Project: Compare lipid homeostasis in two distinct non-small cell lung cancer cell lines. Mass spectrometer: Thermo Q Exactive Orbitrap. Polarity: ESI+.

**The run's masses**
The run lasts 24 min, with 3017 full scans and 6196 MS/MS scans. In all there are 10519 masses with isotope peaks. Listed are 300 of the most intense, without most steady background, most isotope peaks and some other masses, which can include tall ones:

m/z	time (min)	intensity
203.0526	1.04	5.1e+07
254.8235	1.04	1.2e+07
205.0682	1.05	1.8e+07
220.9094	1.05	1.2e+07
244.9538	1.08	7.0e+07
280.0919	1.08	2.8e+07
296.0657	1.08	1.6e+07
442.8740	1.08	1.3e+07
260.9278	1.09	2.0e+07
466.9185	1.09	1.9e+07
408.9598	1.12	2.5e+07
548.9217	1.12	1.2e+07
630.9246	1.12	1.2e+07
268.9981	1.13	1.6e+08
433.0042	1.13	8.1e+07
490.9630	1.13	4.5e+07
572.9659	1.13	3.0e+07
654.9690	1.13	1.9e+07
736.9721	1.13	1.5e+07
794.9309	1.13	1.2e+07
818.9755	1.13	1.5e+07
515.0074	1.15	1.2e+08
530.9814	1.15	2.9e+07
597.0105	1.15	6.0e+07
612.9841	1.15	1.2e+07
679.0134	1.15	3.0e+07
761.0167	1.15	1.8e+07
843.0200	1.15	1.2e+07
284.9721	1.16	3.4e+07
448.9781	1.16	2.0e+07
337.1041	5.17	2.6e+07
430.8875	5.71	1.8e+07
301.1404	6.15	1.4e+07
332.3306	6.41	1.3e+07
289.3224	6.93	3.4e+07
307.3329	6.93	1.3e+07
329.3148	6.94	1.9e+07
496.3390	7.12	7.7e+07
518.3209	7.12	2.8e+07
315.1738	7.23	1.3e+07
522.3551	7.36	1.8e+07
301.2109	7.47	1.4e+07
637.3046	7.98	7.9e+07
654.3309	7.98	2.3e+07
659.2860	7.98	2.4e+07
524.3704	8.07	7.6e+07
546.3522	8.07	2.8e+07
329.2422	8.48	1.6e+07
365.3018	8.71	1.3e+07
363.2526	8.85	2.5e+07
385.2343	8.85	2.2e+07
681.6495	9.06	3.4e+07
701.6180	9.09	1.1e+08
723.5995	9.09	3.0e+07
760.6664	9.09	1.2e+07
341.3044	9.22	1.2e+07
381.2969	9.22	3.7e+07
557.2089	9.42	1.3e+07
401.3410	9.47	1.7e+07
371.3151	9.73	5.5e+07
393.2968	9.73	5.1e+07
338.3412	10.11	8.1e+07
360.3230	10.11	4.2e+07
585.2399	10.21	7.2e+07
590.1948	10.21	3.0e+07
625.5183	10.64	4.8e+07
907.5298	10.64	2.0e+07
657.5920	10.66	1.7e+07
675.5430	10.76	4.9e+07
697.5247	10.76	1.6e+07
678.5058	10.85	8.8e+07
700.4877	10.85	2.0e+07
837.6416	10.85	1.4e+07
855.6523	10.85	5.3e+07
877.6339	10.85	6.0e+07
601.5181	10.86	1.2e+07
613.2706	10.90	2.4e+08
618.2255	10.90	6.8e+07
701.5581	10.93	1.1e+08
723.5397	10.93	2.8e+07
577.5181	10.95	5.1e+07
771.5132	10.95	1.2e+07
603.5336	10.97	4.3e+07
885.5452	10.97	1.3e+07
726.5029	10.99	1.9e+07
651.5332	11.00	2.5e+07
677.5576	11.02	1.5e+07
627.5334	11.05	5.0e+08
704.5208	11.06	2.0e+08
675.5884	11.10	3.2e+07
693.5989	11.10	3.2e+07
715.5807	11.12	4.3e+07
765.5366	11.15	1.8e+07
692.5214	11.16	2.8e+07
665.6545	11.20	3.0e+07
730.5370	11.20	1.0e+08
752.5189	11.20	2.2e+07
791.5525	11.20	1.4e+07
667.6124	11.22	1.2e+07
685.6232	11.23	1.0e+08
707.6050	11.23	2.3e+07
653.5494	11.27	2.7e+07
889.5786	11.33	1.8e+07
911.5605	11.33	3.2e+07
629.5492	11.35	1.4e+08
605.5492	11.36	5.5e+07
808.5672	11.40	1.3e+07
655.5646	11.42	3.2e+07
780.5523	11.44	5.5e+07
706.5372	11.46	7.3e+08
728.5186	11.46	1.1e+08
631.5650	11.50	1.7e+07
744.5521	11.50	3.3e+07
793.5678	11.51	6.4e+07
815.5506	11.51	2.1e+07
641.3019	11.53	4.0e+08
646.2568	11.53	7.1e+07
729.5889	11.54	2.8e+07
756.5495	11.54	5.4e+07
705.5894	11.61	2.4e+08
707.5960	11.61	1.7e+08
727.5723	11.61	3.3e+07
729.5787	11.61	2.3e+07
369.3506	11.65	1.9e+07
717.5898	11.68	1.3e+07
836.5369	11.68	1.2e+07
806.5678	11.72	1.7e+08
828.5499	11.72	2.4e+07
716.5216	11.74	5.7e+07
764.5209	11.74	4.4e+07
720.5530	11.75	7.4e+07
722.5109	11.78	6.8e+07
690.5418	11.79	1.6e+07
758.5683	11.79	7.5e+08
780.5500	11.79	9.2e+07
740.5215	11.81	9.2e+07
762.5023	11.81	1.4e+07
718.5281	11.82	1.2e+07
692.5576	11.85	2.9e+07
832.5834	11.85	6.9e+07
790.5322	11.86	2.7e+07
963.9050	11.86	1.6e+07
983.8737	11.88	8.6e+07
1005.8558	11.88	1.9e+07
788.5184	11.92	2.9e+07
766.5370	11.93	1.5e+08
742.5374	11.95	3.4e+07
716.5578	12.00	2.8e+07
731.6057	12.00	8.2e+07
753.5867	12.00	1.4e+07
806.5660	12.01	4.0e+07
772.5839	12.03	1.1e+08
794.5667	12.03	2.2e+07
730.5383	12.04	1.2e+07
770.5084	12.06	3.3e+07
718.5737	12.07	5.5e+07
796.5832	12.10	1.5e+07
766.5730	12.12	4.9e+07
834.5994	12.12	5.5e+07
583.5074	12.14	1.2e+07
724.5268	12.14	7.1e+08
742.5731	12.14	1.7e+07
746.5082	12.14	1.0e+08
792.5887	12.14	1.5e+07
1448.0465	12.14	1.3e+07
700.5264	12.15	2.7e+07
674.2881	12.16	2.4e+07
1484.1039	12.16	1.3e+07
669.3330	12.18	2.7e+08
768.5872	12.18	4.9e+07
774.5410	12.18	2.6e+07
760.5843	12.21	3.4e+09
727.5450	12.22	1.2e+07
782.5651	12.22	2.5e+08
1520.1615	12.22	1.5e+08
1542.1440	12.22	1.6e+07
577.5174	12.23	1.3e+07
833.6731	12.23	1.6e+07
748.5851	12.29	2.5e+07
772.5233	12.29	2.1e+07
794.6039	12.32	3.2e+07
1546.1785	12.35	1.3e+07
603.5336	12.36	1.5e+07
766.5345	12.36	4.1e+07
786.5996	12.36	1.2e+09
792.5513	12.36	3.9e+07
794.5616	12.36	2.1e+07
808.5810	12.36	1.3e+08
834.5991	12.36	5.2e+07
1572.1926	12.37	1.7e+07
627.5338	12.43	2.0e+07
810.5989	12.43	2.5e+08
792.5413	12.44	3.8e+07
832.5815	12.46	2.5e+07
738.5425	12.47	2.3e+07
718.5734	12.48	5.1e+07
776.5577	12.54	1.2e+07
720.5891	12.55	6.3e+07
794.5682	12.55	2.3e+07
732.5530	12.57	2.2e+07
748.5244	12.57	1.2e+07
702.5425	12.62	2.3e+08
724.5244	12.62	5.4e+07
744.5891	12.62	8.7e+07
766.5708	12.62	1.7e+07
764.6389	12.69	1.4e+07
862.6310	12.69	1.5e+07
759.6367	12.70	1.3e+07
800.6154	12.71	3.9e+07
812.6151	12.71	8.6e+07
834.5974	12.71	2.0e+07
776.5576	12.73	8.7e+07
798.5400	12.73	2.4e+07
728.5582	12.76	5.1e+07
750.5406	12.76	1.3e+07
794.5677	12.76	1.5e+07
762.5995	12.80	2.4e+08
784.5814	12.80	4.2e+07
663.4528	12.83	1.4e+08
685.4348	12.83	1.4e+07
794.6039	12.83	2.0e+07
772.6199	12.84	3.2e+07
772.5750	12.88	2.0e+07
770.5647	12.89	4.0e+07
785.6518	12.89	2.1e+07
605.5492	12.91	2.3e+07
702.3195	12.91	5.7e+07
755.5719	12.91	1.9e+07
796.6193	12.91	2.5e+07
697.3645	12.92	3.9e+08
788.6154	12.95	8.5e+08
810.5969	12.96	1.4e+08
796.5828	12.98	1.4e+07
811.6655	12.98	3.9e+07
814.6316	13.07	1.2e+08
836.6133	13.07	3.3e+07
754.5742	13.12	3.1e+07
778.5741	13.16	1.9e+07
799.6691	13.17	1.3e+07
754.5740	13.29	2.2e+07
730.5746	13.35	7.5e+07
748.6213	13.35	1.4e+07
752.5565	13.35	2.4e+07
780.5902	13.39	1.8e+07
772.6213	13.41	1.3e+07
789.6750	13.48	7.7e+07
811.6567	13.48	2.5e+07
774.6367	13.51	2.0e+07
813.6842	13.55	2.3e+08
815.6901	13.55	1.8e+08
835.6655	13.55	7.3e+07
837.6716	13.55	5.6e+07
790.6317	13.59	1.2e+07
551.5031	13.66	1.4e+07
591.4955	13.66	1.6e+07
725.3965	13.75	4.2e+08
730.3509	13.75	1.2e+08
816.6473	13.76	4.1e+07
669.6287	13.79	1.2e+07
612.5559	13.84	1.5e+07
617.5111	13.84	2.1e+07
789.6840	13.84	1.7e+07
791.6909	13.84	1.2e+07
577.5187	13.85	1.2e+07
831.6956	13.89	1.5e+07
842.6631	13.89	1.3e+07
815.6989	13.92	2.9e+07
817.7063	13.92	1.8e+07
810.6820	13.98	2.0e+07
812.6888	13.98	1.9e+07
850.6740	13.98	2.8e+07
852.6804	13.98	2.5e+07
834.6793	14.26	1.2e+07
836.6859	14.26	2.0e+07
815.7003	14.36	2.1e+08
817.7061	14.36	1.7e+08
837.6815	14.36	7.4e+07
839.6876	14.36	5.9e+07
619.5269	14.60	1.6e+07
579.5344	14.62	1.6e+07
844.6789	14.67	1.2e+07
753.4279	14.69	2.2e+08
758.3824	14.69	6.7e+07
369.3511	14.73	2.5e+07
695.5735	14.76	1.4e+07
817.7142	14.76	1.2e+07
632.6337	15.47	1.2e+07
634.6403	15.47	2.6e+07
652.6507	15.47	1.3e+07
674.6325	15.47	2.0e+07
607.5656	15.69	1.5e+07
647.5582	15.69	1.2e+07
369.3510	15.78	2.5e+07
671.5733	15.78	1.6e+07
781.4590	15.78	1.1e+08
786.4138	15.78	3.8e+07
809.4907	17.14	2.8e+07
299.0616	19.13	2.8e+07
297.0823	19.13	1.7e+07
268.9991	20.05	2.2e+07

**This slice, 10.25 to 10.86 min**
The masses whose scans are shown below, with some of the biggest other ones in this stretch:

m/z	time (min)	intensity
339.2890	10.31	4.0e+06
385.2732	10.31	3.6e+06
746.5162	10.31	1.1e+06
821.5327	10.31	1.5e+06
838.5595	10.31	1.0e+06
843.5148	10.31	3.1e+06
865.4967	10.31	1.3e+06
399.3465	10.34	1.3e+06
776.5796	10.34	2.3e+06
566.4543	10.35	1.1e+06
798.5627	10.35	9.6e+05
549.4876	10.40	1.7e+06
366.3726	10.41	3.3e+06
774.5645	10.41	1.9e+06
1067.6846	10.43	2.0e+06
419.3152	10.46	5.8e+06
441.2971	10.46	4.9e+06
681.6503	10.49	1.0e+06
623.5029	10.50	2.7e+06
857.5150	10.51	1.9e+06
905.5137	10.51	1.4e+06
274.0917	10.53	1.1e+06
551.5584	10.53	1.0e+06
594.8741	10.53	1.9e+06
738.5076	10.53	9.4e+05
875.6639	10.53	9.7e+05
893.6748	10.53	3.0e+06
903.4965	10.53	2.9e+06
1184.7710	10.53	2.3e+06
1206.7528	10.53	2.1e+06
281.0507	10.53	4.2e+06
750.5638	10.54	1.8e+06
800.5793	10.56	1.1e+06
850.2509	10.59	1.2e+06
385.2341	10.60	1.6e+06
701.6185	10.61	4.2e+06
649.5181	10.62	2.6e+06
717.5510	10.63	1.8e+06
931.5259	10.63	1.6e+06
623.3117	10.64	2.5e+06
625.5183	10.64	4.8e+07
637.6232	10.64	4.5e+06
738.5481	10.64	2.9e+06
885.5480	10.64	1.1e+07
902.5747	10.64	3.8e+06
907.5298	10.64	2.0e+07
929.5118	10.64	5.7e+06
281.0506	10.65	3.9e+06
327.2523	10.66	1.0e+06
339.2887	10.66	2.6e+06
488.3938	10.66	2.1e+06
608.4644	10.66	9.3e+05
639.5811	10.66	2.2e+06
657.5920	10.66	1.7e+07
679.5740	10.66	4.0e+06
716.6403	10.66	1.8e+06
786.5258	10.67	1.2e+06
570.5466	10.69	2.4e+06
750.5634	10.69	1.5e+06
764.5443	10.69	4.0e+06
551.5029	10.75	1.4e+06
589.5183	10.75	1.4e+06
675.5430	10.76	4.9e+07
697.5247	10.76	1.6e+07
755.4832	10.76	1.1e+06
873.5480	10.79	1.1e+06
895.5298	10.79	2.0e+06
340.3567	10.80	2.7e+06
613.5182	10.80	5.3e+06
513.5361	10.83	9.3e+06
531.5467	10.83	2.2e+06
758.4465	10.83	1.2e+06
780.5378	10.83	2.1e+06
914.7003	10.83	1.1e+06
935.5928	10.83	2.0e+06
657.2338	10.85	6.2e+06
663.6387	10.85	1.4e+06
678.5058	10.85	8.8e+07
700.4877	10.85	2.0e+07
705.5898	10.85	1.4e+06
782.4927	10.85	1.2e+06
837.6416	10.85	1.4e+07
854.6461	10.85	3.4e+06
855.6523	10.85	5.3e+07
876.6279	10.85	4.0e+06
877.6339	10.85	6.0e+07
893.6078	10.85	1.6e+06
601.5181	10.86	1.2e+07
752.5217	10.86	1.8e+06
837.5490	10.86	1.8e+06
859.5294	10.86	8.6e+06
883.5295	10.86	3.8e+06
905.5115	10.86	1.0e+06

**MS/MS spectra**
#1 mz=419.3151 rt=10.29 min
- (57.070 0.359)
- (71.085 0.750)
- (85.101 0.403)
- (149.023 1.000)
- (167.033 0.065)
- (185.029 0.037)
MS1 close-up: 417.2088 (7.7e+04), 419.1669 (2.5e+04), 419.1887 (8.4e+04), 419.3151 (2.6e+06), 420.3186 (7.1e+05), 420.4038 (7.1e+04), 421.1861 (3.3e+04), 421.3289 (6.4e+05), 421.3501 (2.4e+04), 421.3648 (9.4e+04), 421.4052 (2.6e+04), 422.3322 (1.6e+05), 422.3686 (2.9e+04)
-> Ion C26H43O4+, likely [M+H]+ of C26H42O4; structure open. Estimated probability 0.98. Likely class: Benzene and substituted derivatives.
Annotated peaks:
- 167.033 = C8H7O4+
- 149.023 = C8H5O3+
- 85.101 = C6H13+
- 71.085 = C5H11+
- 57.070 = C4H9+

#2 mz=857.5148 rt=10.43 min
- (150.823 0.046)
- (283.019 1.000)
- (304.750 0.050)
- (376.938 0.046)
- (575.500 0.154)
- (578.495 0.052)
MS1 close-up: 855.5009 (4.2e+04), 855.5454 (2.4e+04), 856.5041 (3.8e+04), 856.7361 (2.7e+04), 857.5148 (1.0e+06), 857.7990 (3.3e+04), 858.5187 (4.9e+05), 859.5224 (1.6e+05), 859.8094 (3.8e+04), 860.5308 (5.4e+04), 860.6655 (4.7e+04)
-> Tentatively the lipid PI 34:2 (C43H79O13P, [M+Na]+). Estimated probability 0.61.
Annotated peaks:
- 283.019 = C6H13NaO9P+

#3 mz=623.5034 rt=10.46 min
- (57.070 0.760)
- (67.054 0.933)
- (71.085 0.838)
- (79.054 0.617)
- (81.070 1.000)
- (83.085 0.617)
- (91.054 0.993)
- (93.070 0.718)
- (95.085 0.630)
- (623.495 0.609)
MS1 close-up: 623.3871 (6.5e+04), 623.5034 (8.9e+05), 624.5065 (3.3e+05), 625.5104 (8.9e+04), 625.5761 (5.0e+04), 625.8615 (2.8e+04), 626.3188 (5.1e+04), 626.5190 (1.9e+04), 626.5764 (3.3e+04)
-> Ranked ion formulas (unconfirmed): C41H67O4+ 0.69. Under C41H67O4+: peaks explained: 95.085 C7H11+, 93.070 C7H9+, 91.054 C7H7+, 83.085 C6H11+, 81.070 C6H9+, 79.054 C6H7+, 71.085 C5H11+, 67.054 C5H7+, 57.070 C4H9+.

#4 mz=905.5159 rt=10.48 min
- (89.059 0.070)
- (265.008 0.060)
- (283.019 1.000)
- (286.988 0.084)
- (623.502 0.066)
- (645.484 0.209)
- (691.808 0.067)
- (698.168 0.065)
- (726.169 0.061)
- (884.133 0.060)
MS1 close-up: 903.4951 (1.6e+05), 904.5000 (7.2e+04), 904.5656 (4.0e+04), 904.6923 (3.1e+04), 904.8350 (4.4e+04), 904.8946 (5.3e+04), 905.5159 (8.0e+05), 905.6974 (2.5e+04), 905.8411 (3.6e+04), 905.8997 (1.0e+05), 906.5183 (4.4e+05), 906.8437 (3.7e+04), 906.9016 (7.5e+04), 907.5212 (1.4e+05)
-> [M+Na]+ of PI 38:6, C47H79O13P. Estimated probability 0.93.
Annotated peaks:
- 283.019 = C6H13NaO9P+
- 265.008 = C6H11NaO8P+

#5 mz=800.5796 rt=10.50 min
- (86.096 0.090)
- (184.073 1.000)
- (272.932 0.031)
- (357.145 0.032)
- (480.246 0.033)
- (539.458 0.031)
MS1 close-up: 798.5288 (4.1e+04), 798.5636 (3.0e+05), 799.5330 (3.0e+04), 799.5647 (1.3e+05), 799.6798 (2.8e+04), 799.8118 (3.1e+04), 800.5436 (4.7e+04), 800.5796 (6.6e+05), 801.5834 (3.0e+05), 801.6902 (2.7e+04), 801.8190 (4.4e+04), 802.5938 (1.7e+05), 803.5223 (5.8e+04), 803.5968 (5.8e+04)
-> Best ion formula, uncertain: C44H83NO9P+. Estimated probability 0.88.
Annotated peaks:
- 184.073 = C5H15NO4P+
- 86.096 = C5H12N+

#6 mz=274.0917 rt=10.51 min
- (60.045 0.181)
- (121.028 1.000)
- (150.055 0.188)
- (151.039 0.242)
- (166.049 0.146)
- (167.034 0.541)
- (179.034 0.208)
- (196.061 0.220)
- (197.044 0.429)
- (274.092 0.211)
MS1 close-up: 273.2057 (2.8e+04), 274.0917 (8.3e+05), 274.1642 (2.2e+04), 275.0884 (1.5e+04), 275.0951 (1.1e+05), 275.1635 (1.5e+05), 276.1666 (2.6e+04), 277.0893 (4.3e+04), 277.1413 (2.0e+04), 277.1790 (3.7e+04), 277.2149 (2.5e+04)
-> Ion C11H16NO7+, likely [M+H-2H2O]+ of C11H19NO9; structure open. Estimated probability 0.91. Likely class: Organooxygen compounds.
Annotated peaks:
- 274.092 = C11H16NO7+ precursor
- 197.044 = C9H9O5+ loss of C2H7NO2
- 196.061 = C9H10NO4+ loss of C2H6O3
- 179.034 = C9H7O4+
- 167.034 = C8H7O4+
- 166.049 = C8H8NO3+
- 151.039 = C8H7O3+
- 150.055 = C8H8NO2+
- 121.028 = C7H5O2+
- 60.045 = C2H6NO+

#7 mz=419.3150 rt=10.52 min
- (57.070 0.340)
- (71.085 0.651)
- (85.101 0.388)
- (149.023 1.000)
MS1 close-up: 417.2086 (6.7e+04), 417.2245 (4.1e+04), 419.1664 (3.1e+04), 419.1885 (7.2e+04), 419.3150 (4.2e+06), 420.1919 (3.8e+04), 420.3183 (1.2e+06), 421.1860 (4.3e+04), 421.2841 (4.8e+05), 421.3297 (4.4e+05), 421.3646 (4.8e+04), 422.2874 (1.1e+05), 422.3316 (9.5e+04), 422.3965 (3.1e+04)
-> Ion C26H43O4+, likely [M+H]+ of C26H42O4; structure open. Estimated probability 0.99.
Annotated peaks:
- 149.023 = C8H5O3+
- 85.101 = C6H13+
- 71.085 = C5H11+
- 57.070 = C4H9+

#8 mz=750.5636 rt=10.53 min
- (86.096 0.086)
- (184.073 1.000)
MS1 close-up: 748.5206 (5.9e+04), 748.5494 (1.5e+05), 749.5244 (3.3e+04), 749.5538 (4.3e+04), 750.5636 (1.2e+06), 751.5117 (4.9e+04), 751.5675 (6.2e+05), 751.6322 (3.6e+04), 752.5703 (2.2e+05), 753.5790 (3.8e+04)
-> Composition C40H81NO9P+; not identified further. Estimated probability 1.00.
Annotated peaks:
- 184.073 = C5H15NO4P+
- 86.096 = C5H12N+

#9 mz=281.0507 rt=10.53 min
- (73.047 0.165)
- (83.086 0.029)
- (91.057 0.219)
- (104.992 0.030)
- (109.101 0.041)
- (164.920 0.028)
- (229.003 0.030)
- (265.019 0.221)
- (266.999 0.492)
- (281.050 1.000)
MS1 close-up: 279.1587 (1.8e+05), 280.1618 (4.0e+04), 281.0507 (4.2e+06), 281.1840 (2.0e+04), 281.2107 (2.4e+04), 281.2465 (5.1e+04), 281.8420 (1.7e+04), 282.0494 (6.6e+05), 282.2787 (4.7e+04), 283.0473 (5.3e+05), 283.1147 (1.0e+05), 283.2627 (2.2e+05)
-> Reads as siloxane background ion. Estimated probability 0.95.

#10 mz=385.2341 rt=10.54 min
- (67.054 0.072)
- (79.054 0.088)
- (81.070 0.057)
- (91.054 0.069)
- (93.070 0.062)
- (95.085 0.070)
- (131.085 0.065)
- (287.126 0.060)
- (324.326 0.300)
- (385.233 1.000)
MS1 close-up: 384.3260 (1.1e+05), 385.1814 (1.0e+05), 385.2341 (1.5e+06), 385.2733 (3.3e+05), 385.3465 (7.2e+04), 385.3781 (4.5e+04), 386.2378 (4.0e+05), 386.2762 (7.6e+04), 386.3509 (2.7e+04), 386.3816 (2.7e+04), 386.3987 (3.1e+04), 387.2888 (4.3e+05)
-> Composition C22H34NaO4+; not identified further. Estimated probability 0.91.
Annotated peaks:
- 385.233 = C22H34NaO4+ precursor
- 287.126 = C15H20NaO4+ loss of C7H14
- 131.085 = C10H11+
- 95.085 = C7H11+
- 93.070 = C7H9+
- 91.054 = C7H7+
- 81.070 = C6H9+
- 79.054 = C6H7+
- 67.054 = C5H7+

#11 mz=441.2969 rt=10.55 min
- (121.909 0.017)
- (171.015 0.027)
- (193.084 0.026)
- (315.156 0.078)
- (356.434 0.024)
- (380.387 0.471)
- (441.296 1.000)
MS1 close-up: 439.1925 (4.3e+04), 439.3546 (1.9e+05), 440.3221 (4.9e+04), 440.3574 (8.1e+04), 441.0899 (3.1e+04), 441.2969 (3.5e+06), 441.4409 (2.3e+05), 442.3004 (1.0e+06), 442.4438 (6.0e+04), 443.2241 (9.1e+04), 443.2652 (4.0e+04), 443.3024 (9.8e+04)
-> This mass peaks at the same time as that of scan 1, and the two masses fit one molecule, C26H42O4, as [M+H]+ there and [M+Na]+ here. That would make the ion C26H42NaO4+.

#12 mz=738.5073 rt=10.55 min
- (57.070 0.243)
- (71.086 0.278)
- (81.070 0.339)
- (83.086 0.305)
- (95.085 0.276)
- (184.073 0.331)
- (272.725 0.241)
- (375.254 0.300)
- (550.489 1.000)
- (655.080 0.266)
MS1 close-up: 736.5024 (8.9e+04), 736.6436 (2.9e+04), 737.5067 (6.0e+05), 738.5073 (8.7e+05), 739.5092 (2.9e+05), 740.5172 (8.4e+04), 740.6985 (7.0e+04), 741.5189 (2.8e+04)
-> Low-mass fragments fit 95.085 C7H11+, 83.086 C6H11+, 81.070 C6H9+, 71.086 C5H11+, 57.070 C4H9+.

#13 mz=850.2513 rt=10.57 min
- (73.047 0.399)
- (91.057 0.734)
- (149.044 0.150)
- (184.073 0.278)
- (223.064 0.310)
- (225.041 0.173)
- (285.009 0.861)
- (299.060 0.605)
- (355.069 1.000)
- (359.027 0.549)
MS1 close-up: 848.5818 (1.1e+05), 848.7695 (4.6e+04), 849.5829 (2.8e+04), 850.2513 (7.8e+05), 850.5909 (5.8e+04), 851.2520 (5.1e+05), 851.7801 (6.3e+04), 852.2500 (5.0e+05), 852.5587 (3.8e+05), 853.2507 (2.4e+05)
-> Reads as siloxane background ion. Estimated probability 0.95.

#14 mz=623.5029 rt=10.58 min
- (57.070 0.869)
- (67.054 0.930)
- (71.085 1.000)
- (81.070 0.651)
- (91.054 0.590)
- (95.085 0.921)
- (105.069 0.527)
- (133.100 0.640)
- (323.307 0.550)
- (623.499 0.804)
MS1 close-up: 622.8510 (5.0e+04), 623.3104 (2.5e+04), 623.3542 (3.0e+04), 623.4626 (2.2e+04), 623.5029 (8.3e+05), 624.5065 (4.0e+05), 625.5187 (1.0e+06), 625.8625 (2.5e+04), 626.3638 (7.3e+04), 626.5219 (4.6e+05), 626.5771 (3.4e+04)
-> Best ion formula, uncertain: C41H67O4+.
Annotated peaks:
- 623.499 = C41H67O4+ precursor
- 133.100 = C10H13+
- 105.069 = C8H9+
- 95.085 = C7H11+
- 91.054 = C7H7+
- 81.070 = C6H9+
- 71.085 = C5H11+
- 67.054 = C5H7+
- 57.070 = C4H9+

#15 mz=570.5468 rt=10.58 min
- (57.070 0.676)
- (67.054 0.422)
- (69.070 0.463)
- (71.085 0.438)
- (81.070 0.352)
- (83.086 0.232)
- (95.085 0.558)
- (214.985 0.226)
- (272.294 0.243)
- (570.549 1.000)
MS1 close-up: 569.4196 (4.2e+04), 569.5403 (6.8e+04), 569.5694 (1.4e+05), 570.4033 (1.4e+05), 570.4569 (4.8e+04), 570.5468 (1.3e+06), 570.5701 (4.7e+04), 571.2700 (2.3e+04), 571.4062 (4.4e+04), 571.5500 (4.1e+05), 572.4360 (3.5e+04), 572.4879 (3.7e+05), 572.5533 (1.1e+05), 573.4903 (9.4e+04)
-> Ranked ion formulas (unconfirmed): C35H72NO4+ 0.38. Low-mass fragments fit 95.085 C7H11+, 83.086 C6H11+, 81.070 C6H9+, 71.085 C5H11+, 69.070 C5H9+, 67.054 C5H7+, 57.070 C4H9+.

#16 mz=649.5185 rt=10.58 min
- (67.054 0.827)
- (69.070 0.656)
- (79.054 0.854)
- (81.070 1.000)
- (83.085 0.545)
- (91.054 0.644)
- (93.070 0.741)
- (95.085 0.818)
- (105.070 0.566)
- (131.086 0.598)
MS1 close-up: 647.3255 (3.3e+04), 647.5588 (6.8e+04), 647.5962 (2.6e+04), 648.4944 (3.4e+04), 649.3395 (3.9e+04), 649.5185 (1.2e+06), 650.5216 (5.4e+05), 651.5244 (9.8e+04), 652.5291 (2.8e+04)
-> Ion C43H69O4+, likely [M+H-H2O]+ of C43H70O5; structure open. Estimated probability 0.87. Likely class: Glycerolipids.
Annotated peaks:
- 131.086 = C10H11+
- 105.070 = C8H9+
- 95.085 = C7H11+
- 93.070 = C7H9+
- 91.054 = C7H7+
- 83.085 = C6H11+
- 81.070 = C6H9+
- 79.054 = C6H7+
- 69.070 = C5H9+
- 67.054 = C5H7+

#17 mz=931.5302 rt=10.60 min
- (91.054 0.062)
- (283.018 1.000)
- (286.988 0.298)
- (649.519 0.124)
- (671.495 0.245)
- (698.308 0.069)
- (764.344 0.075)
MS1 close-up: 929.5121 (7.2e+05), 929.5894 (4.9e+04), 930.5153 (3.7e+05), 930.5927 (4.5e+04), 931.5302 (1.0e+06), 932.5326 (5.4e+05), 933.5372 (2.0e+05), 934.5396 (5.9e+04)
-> Ion C49H81NaO13P+, likely [M+Na]+ of C49H81O13P; structure open. Estimated probability 0.95.
Annotated peaks:
- 671.495 = C36H73NaO7P+
- 649.519 = C43H69O4+
- 283.018 = C6H13NaO9P+
- 91.054 = C7H7+

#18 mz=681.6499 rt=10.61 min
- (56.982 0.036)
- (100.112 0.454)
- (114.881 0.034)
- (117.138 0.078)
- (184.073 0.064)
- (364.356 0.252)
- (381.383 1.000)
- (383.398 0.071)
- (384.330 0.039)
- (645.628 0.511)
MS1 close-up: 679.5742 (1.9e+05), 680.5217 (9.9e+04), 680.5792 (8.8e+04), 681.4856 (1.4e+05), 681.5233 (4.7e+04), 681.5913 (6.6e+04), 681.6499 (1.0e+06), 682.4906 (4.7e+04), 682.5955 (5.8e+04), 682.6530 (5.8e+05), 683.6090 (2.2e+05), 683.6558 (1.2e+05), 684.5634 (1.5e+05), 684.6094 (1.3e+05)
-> Ion C42H85N2O4+, likely [M+H]+ of C42H84N2O4; structure open. Estimated probability 0.99.
Annotated peaks:
- 645.628 = C42H81N2O2+ loss of 2 H2O
- 383.398 = C24H51N2O+
- 381.383 = C24H49N2O+
- 364.356 = C24H46NO+
- 117.138 = C6H17N2+
- 100.112 = C6H14N+

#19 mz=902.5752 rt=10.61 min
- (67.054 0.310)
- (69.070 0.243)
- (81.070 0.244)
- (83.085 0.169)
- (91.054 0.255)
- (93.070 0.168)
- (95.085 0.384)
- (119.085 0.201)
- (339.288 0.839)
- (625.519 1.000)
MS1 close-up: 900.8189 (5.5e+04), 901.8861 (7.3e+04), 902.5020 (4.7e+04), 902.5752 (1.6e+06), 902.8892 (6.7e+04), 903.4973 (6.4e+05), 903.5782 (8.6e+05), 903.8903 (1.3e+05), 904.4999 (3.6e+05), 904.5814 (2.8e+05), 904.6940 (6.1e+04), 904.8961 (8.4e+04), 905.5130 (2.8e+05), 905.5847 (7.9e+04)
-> Fragments are those of a phosphatidylinositol. Mass fits PI 38:5, C47H81O13P, as [M+NH4]+. Sum composition; the individual chains are not resolved.
Annotated peaks:
- 625.519 = C41H69O4+
- 339.288 = C21H39O3+
- 119.085 = C9H11+
- 95.085 = C7H11+
- 93.070 = C7H9+
- 91.054 = C7H7+
- 83.085 = C6H11+
- 81.070 = C6H9+
- 69.070 = C5H9+
- 67.054 = C5H7+

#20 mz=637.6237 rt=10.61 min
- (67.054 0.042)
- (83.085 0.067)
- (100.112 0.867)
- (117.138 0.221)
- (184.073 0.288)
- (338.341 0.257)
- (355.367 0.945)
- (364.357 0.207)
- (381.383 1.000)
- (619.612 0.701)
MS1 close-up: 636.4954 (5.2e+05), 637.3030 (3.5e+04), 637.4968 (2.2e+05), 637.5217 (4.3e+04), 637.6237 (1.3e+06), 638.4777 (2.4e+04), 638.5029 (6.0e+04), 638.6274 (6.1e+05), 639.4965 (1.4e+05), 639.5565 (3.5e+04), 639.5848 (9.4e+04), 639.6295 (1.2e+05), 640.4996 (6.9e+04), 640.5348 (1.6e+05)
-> Ion C40H81N2O3+, likely [M+H]+ of C40H80N2O3; structure open. Estimated probability 0.98. Likely class: Fatty Acyls.
Annotated peaks:
- 619.612 = C40H79N2O2+ loss of H2O
- 381.383 = C24H49N2O+
- 364.357 = C24H46NO+
- 355.367 = C22H47N2O+
- 338.341 = C22H44NO+
- 117.138 = C6H17N2+
- 100.112 = C6H14N+
- 83.085 = C6H11+
- 67.054 = C5H7+

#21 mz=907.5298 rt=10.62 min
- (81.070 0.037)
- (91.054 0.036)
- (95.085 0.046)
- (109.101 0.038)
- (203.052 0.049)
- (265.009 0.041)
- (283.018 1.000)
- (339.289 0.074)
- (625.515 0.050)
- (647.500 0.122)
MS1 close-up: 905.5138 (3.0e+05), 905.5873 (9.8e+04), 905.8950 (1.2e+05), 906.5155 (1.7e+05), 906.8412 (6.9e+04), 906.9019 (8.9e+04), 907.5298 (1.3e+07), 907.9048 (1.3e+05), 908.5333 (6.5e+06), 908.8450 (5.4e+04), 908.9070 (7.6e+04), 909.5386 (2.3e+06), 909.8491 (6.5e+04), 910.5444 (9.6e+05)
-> Comes out with scan 19, and together they fit one molecule, C47H81O13P, as [M+NH4]+ there and [M+Na]+ here. So this ion is probably C47H81NaO13P+.
Annotated peaks:
- 339.289 = C21H39O3+
- 283.018 = C6H13NaO9P+
- 265.009 = C6H11NaO8P+
- 203.052 = C6H12NaO6+
- 95.085 = C7H11+

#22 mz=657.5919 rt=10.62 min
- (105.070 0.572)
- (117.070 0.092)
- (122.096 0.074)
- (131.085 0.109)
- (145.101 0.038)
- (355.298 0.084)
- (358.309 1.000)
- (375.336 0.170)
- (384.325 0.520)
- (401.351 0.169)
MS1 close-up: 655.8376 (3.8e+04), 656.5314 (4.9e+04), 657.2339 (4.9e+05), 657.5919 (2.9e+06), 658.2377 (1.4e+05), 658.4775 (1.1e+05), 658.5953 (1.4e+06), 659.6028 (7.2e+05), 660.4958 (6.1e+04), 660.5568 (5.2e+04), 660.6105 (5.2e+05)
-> Best ion formula, uncertain: C42H77N2O3+. Estimated probability 0.65.
Annotated peaks:
- 401.351 = C26H45N2O+
- 384.325 = C26H42NO+
- 375.336 = C24H43N2O+
- 358.309 = C24H40NO+
- 355.298 = C25H39O+
- 131.085 = C10H11+
- 122.096 = C8H12N+
- 117.070 = C9H9+
- 105.070 = C8H9+

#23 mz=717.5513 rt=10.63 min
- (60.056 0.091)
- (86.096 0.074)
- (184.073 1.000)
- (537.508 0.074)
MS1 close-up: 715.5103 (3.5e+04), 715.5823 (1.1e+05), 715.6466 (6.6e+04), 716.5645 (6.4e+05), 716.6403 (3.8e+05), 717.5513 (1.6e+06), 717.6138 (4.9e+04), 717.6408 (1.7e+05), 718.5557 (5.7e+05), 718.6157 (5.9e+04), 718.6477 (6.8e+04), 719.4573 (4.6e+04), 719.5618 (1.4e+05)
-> Best ion formula, uncertain: C39H78N2O7P+.
Annotated peaks:
- 184.073 = C5H15NO4P+
- 86.096 = C5H12N+

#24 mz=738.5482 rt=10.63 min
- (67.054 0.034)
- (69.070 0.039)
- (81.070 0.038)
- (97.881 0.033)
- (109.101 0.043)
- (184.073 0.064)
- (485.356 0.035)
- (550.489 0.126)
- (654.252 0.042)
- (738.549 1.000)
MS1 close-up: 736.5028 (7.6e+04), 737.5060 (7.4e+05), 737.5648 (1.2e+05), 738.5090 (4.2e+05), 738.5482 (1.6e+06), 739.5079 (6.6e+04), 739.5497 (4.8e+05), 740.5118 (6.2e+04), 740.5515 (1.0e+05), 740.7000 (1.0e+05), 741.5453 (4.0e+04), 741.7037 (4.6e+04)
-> Low-mass fragments fit 109.101 C8H13+, 81.070 C6H9+, 69.070 C5H9+, 67.054 C5H7+.

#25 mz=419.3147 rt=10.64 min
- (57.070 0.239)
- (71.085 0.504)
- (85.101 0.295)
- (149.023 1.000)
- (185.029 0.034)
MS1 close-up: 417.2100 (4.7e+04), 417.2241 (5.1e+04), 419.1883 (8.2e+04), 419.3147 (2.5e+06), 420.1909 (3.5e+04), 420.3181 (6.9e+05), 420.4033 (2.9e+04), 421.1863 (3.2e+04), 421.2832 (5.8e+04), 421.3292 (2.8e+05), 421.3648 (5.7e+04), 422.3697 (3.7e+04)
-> Ion C26H43O4+, likely [M+H]+ of C26H42O4; structure open. Estimated probability 0.99.
Annotated peaks:
- 149.023 = C8H5O3+
- 85.101 = C6H13+
- 71.085 = C5H11+
- 57.070 = C4H9+

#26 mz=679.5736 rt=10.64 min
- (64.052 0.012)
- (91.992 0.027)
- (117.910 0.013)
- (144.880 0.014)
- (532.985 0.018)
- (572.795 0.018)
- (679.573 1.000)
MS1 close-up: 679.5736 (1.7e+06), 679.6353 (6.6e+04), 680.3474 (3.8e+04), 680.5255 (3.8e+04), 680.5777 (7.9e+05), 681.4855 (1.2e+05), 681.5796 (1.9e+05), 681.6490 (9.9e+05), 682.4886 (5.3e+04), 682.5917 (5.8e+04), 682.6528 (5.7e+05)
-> Elutes with scan 22, and the two masses fit one molecule, C42H76N2O3, as [M+H]+ there and [M+Na]+ here. Without that clue: Reads as inorganic or metal-containing ion. Estimated probability 0.65.

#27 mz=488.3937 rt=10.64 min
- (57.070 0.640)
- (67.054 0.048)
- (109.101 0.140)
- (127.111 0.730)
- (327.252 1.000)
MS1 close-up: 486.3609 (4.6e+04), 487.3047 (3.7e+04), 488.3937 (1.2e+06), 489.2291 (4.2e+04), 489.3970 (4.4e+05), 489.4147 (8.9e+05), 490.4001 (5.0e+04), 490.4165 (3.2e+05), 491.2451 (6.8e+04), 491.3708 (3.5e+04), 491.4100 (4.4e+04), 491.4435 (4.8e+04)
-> Composition C27H54NO6+; not identified further. Estimated probability 1.00.
Annotated peaks:
- 327.252 = C19H35O4+
- 127.111 = C8H15O+
- 109.101 = C8H13+
- 67.054 = C5H7+
- 57.070 = C4H9+

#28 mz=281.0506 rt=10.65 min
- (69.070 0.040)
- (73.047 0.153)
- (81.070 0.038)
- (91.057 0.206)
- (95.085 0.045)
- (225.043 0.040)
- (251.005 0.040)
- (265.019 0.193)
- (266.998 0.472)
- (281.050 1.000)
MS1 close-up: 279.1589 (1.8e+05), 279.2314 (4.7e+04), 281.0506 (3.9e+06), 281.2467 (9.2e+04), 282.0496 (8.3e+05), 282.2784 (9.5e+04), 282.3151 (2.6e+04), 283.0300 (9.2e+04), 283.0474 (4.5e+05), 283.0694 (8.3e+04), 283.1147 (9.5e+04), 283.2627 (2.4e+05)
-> Reads as siloxane background ion. Estimated probability 0.95.

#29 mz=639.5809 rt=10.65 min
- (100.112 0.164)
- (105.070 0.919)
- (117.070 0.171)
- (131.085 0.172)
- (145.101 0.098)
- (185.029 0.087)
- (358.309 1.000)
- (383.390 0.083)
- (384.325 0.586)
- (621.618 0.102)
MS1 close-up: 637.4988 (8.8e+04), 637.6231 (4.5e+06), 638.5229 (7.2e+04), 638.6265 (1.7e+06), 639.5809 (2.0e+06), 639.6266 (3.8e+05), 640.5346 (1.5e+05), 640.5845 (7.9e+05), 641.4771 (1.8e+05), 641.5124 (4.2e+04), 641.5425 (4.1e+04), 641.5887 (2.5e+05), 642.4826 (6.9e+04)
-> Elutes with scan 22, and together they fit one molecule, C42H76N2O3, as [M+H]+ there and [M+H-H2O]+ here. From this scan alone: Ranked ion formulas (unconfirmed): C42H75N2O2+ 0.72. Under C42H75N2O2+: assigned product ions: 384.325 C26H42NO+, 358.309 C24H40NO+, 145.101 C11H13+, 131.085 C10H11+, 117.070 C9H9+, 105.070 C8H9+, 100.112 C6H14N+.

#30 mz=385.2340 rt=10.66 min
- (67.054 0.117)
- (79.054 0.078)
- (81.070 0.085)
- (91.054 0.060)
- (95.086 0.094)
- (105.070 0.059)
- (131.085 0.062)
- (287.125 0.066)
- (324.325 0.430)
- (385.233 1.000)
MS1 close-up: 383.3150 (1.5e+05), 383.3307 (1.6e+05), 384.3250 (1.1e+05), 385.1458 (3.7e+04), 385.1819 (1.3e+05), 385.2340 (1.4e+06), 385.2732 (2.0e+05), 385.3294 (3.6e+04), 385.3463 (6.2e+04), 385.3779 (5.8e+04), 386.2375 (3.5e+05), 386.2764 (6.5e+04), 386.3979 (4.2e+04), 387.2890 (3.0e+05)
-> Best ion formula, uncertain: C22H34NaO4+. This scan alone may not settle the call. Estimated probability 0.90.
Annotated peaks:
- 385.233 = C22H34NaO4+ precursor
- 287.125 = C15H20NaO4+ loss of C7H14
- 131.085 = C10H11+
- 105.070 = C8H9+
- 95.086 = C7H11+
- 91.054 = C7H7+
- 81.070 = C6H9+
- 79.054 = C6H7+
- 67.054 = C5H7+

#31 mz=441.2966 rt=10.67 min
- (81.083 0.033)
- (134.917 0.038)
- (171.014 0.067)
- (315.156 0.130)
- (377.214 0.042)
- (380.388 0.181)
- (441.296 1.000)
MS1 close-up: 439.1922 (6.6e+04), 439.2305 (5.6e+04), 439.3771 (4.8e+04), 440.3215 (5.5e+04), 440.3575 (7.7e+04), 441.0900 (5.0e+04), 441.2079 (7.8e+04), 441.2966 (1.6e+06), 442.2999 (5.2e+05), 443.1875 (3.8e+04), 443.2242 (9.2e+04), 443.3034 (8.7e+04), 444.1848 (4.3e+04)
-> This mass peaks at the same time as that of scan 1, and together they fit one molecule, C26H42O4, as [M+H]+ there and [M+Na]+ here. That would make the ion C26H42NaO4+.

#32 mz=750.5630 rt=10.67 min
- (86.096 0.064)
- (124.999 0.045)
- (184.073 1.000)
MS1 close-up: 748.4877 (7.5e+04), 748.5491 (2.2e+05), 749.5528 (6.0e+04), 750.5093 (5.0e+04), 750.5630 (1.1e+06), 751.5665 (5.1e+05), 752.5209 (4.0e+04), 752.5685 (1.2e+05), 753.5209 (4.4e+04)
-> Composition C40H81NO9P+; not identified further. Estimated probability 1.00. Likely class: Glycerophospholipids.
Annotated peaks:
- 184.073 = C5H15NO4P+
- 124.999 = C2H6O4P+
- 86.096 = C5H12N+

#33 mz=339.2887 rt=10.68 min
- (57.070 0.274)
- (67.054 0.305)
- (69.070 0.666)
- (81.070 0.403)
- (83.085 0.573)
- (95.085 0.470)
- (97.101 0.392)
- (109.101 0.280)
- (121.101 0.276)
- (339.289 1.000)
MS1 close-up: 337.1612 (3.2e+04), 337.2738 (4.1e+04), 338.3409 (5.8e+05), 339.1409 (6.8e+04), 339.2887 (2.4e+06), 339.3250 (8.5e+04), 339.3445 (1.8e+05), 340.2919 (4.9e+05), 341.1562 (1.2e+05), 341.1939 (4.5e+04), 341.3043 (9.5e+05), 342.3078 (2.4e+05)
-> Composition C21H39O3+; not identified further. May be an in-source fragment. Estimated probability 1.00.
Annotated peaks:
- 339.289 = C21H39O3+ precursor
- 121.101 = C9H13+
- 109.101 = C8H13+
- 97.101 = C7H13+
- 95.085 = C7H11+
- 83.085 = C6H11+
- 81.070 = C6H9+
- 69.070 = C5H9+
- 67.054 = C5H7+
- 57.070 = C4H9+

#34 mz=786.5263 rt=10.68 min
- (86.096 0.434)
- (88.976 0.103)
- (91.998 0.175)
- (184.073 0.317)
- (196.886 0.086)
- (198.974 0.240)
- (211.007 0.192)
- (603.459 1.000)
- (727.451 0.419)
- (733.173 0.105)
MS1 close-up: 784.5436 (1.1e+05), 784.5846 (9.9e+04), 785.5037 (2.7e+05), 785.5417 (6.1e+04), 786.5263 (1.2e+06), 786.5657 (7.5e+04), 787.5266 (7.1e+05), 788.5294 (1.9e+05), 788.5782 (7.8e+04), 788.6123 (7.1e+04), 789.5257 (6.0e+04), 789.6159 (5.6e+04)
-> Tentatively the lipid PS 34:0 (C40H78NO10P, [M+Na]+). This ion alone may not settle the call. Estimated probability 0.53.
Annotated peaks:
- 727.451 = C37H69NaO10P+ loss of C3H9N
- 91.998 = CH2NO4+
- 86.096 = C5H12N+

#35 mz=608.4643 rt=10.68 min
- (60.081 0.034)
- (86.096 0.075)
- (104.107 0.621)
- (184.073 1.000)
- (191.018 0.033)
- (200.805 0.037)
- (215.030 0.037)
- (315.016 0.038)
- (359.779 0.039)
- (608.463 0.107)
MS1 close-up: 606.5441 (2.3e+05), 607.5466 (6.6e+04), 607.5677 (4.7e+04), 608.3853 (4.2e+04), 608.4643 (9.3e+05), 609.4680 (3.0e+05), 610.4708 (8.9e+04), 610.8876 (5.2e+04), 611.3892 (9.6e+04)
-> lysophosphatidylcholine; LPC 24:0; C32H66NO7P; [M+H]+.
Annotated peaks:
- 608.463 = C32H67NO7P+ precursor
- 184.073 = C5H15NO4P+
- 104.107 = C5H14NO+
- 86.096 = C5H12N+

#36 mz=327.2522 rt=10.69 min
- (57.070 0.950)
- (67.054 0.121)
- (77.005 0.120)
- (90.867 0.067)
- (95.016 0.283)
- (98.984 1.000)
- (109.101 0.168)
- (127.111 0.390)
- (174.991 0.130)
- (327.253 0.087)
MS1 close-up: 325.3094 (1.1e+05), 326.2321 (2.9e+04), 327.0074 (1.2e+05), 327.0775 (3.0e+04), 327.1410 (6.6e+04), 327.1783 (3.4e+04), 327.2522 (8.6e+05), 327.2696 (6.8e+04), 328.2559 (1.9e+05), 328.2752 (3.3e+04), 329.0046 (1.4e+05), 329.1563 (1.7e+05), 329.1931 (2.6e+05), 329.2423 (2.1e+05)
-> Elutes with scan 27, which has this ion among its fragments, so it may be a piece broken off in the ion source. Without that clue: Composition C19H35O4+; not identified further. May be an in-source fragment. Estimated probability 0.98.
Annotated peaks:
- 327.253 = C19H35O4+ precursor
- 127.111 = C8H15O+
- 109.101 = C8H13+
- 67.054 = C5H7+
- 57.070 = C4H9+

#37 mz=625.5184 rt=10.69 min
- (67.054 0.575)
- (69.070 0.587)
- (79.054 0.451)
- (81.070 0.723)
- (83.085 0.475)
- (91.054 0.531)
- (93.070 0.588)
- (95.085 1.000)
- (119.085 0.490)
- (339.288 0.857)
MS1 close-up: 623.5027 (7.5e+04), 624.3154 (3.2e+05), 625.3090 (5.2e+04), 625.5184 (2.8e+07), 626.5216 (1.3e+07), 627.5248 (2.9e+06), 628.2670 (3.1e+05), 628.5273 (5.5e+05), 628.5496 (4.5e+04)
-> Composition C41H69O4+; not identified further. Estimated probability 0.98. Likely class: Glycerolipids.
Annotated peaks:
- 339.288 = C21H39O3+
- 119.085 = C9H11+
- 95.085 = C7H11+
- 93.070 = C7H9+
- 91.054 = C7H7+
- 83.085 = C6H11+
- 81.070 = C6H9+
- 79.054 = C6H7+
- 69.070 = C5H9+
- 67.054 = C5H7+

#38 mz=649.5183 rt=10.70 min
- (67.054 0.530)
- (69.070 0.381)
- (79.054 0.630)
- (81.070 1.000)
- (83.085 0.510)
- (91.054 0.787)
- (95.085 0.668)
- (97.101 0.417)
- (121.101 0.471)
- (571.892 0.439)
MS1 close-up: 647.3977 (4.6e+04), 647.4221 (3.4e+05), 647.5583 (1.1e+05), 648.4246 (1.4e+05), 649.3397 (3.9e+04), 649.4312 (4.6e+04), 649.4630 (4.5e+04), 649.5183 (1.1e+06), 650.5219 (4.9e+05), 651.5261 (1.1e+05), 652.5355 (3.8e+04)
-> Ion C43H69O4+, likely [M+H-H2O]+ of C43H70O5; structure open. This scan alone may not settle the call. Estimated probability 0.82.
Annotated peaks:
- 121.101 = C9H13+
- 97.101 = C7H13+
- 95.085 = C7H11+
- 91.054 = C7H7+
- 83.085 = C6H11+
- 81.070 = C6H9+
- 79.054 = C6H7+
- 69.070 = C5H9+
- 67.054 = C5H7+

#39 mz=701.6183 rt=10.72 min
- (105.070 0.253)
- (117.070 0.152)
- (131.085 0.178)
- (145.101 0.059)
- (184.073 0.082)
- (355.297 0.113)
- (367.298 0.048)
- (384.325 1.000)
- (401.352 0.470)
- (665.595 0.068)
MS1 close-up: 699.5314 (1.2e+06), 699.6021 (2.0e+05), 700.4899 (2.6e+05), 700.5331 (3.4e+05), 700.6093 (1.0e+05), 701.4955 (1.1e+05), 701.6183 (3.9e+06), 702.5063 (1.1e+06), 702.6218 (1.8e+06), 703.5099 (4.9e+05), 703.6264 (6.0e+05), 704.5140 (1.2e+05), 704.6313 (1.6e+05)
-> Best ion formula, uncertain: C44H81N2O4+. Estimated probability 0.67.
Annotated peaks:
- 665.595 = C44H77N2O2+ loss of 2 H2O
- 401.352 = C26H45N2O+
- 384.325 = C26H42NO+
- 367.298 = C26H39O+
- 145.101 = C11H13+
- 131.085 = C10H11+
- 117.070 = C9H9+
- 105.070 = C8H9+
Chance of each structure for C44H80N2O4 [M+H]+:
- 33% CCCCCCC(O)CCCCCCCCCCC(=O)NCc1cccc(CNC(=O)CCCCCCCCCCC(O)CCCCCC)c1
- 67% other

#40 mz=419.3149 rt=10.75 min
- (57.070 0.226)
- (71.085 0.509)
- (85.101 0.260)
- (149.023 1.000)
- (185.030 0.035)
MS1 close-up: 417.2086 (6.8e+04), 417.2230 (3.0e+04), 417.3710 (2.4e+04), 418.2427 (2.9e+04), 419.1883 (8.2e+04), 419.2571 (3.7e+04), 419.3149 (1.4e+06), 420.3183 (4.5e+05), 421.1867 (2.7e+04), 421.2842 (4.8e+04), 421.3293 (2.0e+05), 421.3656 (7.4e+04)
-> Ion C26H43O4+, likely [M+H]+ of C26H42O4; structure open. Estimated probability 0.99.
Annotated peaks:
- 149.023 = C8H5O3+
- 85.101 = C6H13+
- 71.085 = C5H11+
- 57.070 = C4H9+

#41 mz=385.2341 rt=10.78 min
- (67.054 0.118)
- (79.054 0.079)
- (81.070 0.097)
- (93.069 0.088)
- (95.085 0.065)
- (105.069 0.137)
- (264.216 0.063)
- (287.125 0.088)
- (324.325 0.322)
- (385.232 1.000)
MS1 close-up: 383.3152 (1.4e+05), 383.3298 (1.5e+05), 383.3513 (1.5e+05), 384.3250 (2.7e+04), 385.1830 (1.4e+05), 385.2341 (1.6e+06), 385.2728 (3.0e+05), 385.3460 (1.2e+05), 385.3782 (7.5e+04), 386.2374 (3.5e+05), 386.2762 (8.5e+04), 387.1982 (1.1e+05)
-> Low-mass fragments fit 105.069 C8H9+, 95.085 C7H11+, 93.069 C7H9+, 81.070 C6H9+, 79.054 C6H7+, 67.054 C5H7+.

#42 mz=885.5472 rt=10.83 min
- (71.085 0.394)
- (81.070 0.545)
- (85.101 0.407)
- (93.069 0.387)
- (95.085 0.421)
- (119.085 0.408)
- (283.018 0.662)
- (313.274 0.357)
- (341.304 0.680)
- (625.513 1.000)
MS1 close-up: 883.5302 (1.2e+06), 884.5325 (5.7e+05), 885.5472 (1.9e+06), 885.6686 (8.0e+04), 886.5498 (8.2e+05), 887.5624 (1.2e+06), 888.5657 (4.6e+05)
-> This mass peaks at the same time as that of scan 19, and together they fit one molecule, C47H81O13P, as [M+NH4]+ there and [M+H]+ here. From this scan alone: Ion C45H83NaO13P+, likely [M+Na]+ of C45H83O13P; structure open. Estimated probability 0.91. Likely class: Glycerophospholipids. This scan alone may not settle the call.
Annotated peaks:
- 341.304 = C21H41O3+
- 313.274 = C19H37O3+
- 283.018 = C6H13NaO9P+
- 119.085 = C9H11+
- 95.085 = C7H11+
- 93.069 = C7H9+
- 85.101 = C6H13+
- 81.070 = C6H9+
- 71.085 = C5H11+

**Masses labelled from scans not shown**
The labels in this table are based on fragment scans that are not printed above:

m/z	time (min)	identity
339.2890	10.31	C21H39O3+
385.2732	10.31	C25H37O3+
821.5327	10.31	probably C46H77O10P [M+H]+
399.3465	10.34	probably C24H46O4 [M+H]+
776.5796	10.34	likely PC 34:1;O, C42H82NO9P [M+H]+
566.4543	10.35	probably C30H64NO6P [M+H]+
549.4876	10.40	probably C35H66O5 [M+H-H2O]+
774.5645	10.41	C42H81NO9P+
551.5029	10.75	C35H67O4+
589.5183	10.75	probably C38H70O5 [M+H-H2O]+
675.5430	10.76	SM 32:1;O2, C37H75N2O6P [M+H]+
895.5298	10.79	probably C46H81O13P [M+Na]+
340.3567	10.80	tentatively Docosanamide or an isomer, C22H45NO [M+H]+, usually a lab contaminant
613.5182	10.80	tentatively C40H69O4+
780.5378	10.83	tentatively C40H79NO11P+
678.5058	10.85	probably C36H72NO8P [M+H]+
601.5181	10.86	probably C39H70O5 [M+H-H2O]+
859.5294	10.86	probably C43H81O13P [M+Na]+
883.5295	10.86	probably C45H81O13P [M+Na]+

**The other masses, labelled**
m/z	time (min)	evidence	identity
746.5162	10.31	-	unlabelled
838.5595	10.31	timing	probably [M+NH4]+ of the molecule that gives 821.5327 (C46H77O10P)
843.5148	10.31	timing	probably [M+Na]+ of the molecule that gives 821.5327 (C46H77O10P)
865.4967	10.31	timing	probably [M+2Na-H]+ of the molecule that gives 821.5327 (C46H77O10P)
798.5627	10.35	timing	probably [M+Na]+ of the molecule that gives 776.5796 (likely PC 34:1;O)
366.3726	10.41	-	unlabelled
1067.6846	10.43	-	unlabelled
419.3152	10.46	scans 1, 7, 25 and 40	probably C26H42O4 [M+H]+
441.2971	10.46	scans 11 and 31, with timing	probably [M+Na]+ of the molecule that gives 419.3152 (C26H42O4)
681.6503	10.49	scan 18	probably C42H84N2O4 [M+H]+
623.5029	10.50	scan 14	tentatively C41H67O4+
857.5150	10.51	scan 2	tentatively PI 34:2, C43H79O13P [M+Na]+
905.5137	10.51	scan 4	PI 38:6, C47H79O13P [M+Na]+
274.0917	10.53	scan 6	probably C11H19NO9 [M+H-2H2O]+
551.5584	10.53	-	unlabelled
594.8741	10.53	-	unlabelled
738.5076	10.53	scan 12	unlabelled
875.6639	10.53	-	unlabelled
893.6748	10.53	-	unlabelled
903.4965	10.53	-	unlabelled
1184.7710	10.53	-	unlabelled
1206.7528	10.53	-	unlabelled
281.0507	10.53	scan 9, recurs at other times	probably a siloxane background ion (perhaps background, or a peak's tail)
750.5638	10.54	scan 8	C40H81NO9P+
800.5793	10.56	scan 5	tentatively C44H83NO9P+
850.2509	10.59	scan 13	probably a siloxane background ion
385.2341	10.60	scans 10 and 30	C22H34NaO4+
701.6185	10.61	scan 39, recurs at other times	tentatively C44H81N2O4+ (perhaps background, or a peak's tail)
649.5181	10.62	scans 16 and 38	probably C43H70O5 [M+H-H2O]+
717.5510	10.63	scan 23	tentatively C39H78N2O7P+
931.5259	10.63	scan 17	probably C49H81O13P [M+Na]+
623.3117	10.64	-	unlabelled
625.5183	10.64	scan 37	C41H69O4+
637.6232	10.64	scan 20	probably C40H80N2O3 [M+H]+
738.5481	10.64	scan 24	unlabelled
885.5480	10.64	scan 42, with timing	probably C45H83O13P [M+Na]+, though it may just be [M+H]+ of the molecule that gives 902.5747 (PI 38:5)
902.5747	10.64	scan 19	PI 38:5, C47H81O13P [M+NH4]+
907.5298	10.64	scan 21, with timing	probably [M+Na]+ of the molecule that gives 902.5747 (PI 38:5)
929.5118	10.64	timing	probably [M+2Na-H]+ of the molecule that gives 902.5747 (PI 38:5)
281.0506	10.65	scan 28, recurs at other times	probably a siloxane background ion (perhaps background, or a peak's tail)
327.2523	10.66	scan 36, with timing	C19H35O4+, probably an in-source fragment of the molecule that gives 488.3938 (C27H54NO6+)
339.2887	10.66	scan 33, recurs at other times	C21H39O3+ (perhaps background, or a peak's tail)
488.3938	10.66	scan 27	C27H54NO6+
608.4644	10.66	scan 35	LPC 24:0, C32H66NO7P [M+H]+
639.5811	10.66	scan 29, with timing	probably [M+H-H2O]+ of the molecule that gives 657.5920 (tentatively C42H76N2O3)
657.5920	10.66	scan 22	tentatively C42H77N2O3+, which with 679.5740 and 639.5811 fits [M+H]+ of C42H76N2O3
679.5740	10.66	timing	probably [M+Na]+ of the molecule that gives 657.5920 (tentatively C42H76N2O3)
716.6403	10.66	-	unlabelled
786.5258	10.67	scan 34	tentatively PS 34:0, C40H78NO10P [M+Na]+
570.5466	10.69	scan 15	unlabelled
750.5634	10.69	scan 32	C40H81NO9P+
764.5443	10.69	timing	probably [M+H]+ of the molecule that gives 786.5258 (tentatively PS 34:0)
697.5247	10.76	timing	probably [M+Na]+ of the molecule that gives 675.5430 (SM 32:1;O2)
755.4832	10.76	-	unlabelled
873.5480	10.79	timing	probably [M+H]+ of the molecule that gives 895.5298 (C46H81O13P)
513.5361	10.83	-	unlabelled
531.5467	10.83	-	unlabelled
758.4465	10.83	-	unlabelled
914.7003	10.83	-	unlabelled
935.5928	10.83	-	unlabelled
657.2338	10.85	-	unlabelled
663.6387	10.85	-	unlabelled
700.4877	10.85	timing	probably [M+Na]+ of the molecule that gives 678.5058 (C36H72NO8P)
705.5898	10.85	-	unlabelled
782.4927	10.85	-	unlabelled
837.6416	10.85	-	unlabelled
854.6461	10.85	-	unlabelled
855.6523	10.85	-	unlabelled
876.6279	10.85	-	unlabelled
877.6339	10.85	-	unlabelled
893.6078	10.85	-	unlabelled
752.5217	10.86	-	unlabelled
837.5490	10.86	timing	probably [M+H]+ of the molecule that gives 859.5294 (C43H81O13P)
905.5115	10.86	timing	probably [M+2Na-H]+ of the molecule that gives 883.5295 (C45H81O13P)

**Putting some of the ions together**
- At 10.31 min, 4 masses probably come from one molecule, C46H77O10P: 821.5327 [M+H]+, 843.5148 [M+Na]+, 838.5595 [M+NH4]+ and 865.4967 [M+2Na-H]+.
- At 10.34 min, 2 masses probably come from one molecule, likely PC 34:1;O (C42H82NO9P): 776.5796 [M+H]+ and 798.5627 [M+Na]+.
- At 10.46 min, 2 masses probably come from one molecule, C26H42O4: 419.3152 [M+H]+ and 441.2971 [M+Na]+.
- At 10.64 min, 3 masses probably come from one molecule, PI 38:5 (C47H81O13P): 902.5747 [M+NH4]+, 907.5298 [M+Na]+ and 929.5118 [M+2Na-H]+.
- At 10.66 min, 3 masses probably come from one molecule, C42H76N2O3: 657.5920 [M+H]+, 679.5740 [M+Na]+ and 639.5811 [M+H-H2O]+.
- At 10.67 min, 2 masses probably come from one molecule, tentatively PS 34:0 (C40H78NO10P): 786.5258 [M+Na]+ and 764.5443 [M+H]+.
- At 10.76 min, 2 masses probably come from one molecule, SM 32:1;O2 (C37H75N2O6P): 675.5430 [M+H]+ and 697.5247 [M+Na]+.
- At 10.79 min, 2 masses probably come from one molecule, C46H81O13P: 895.5298 [M+Na]+ and 873.5480 [M+H]+.
- At 10.85 min, 2 masses probably come from one molecule, C36H72NO8P: 678.5058 [M+H]+ and 700.4877 [M+Na]+.
- At 10.86 min, 2 masses probably come from one molecule, C43H81O13P: 859.5294 [M+Na]+ and 837.5490 [M+H]+.
- At 10.86 min, 2 masses probably come from one molecule, C45H81O13P: 883.5295 [M+Na]+ and 905.5115 [M+2Na-H]+.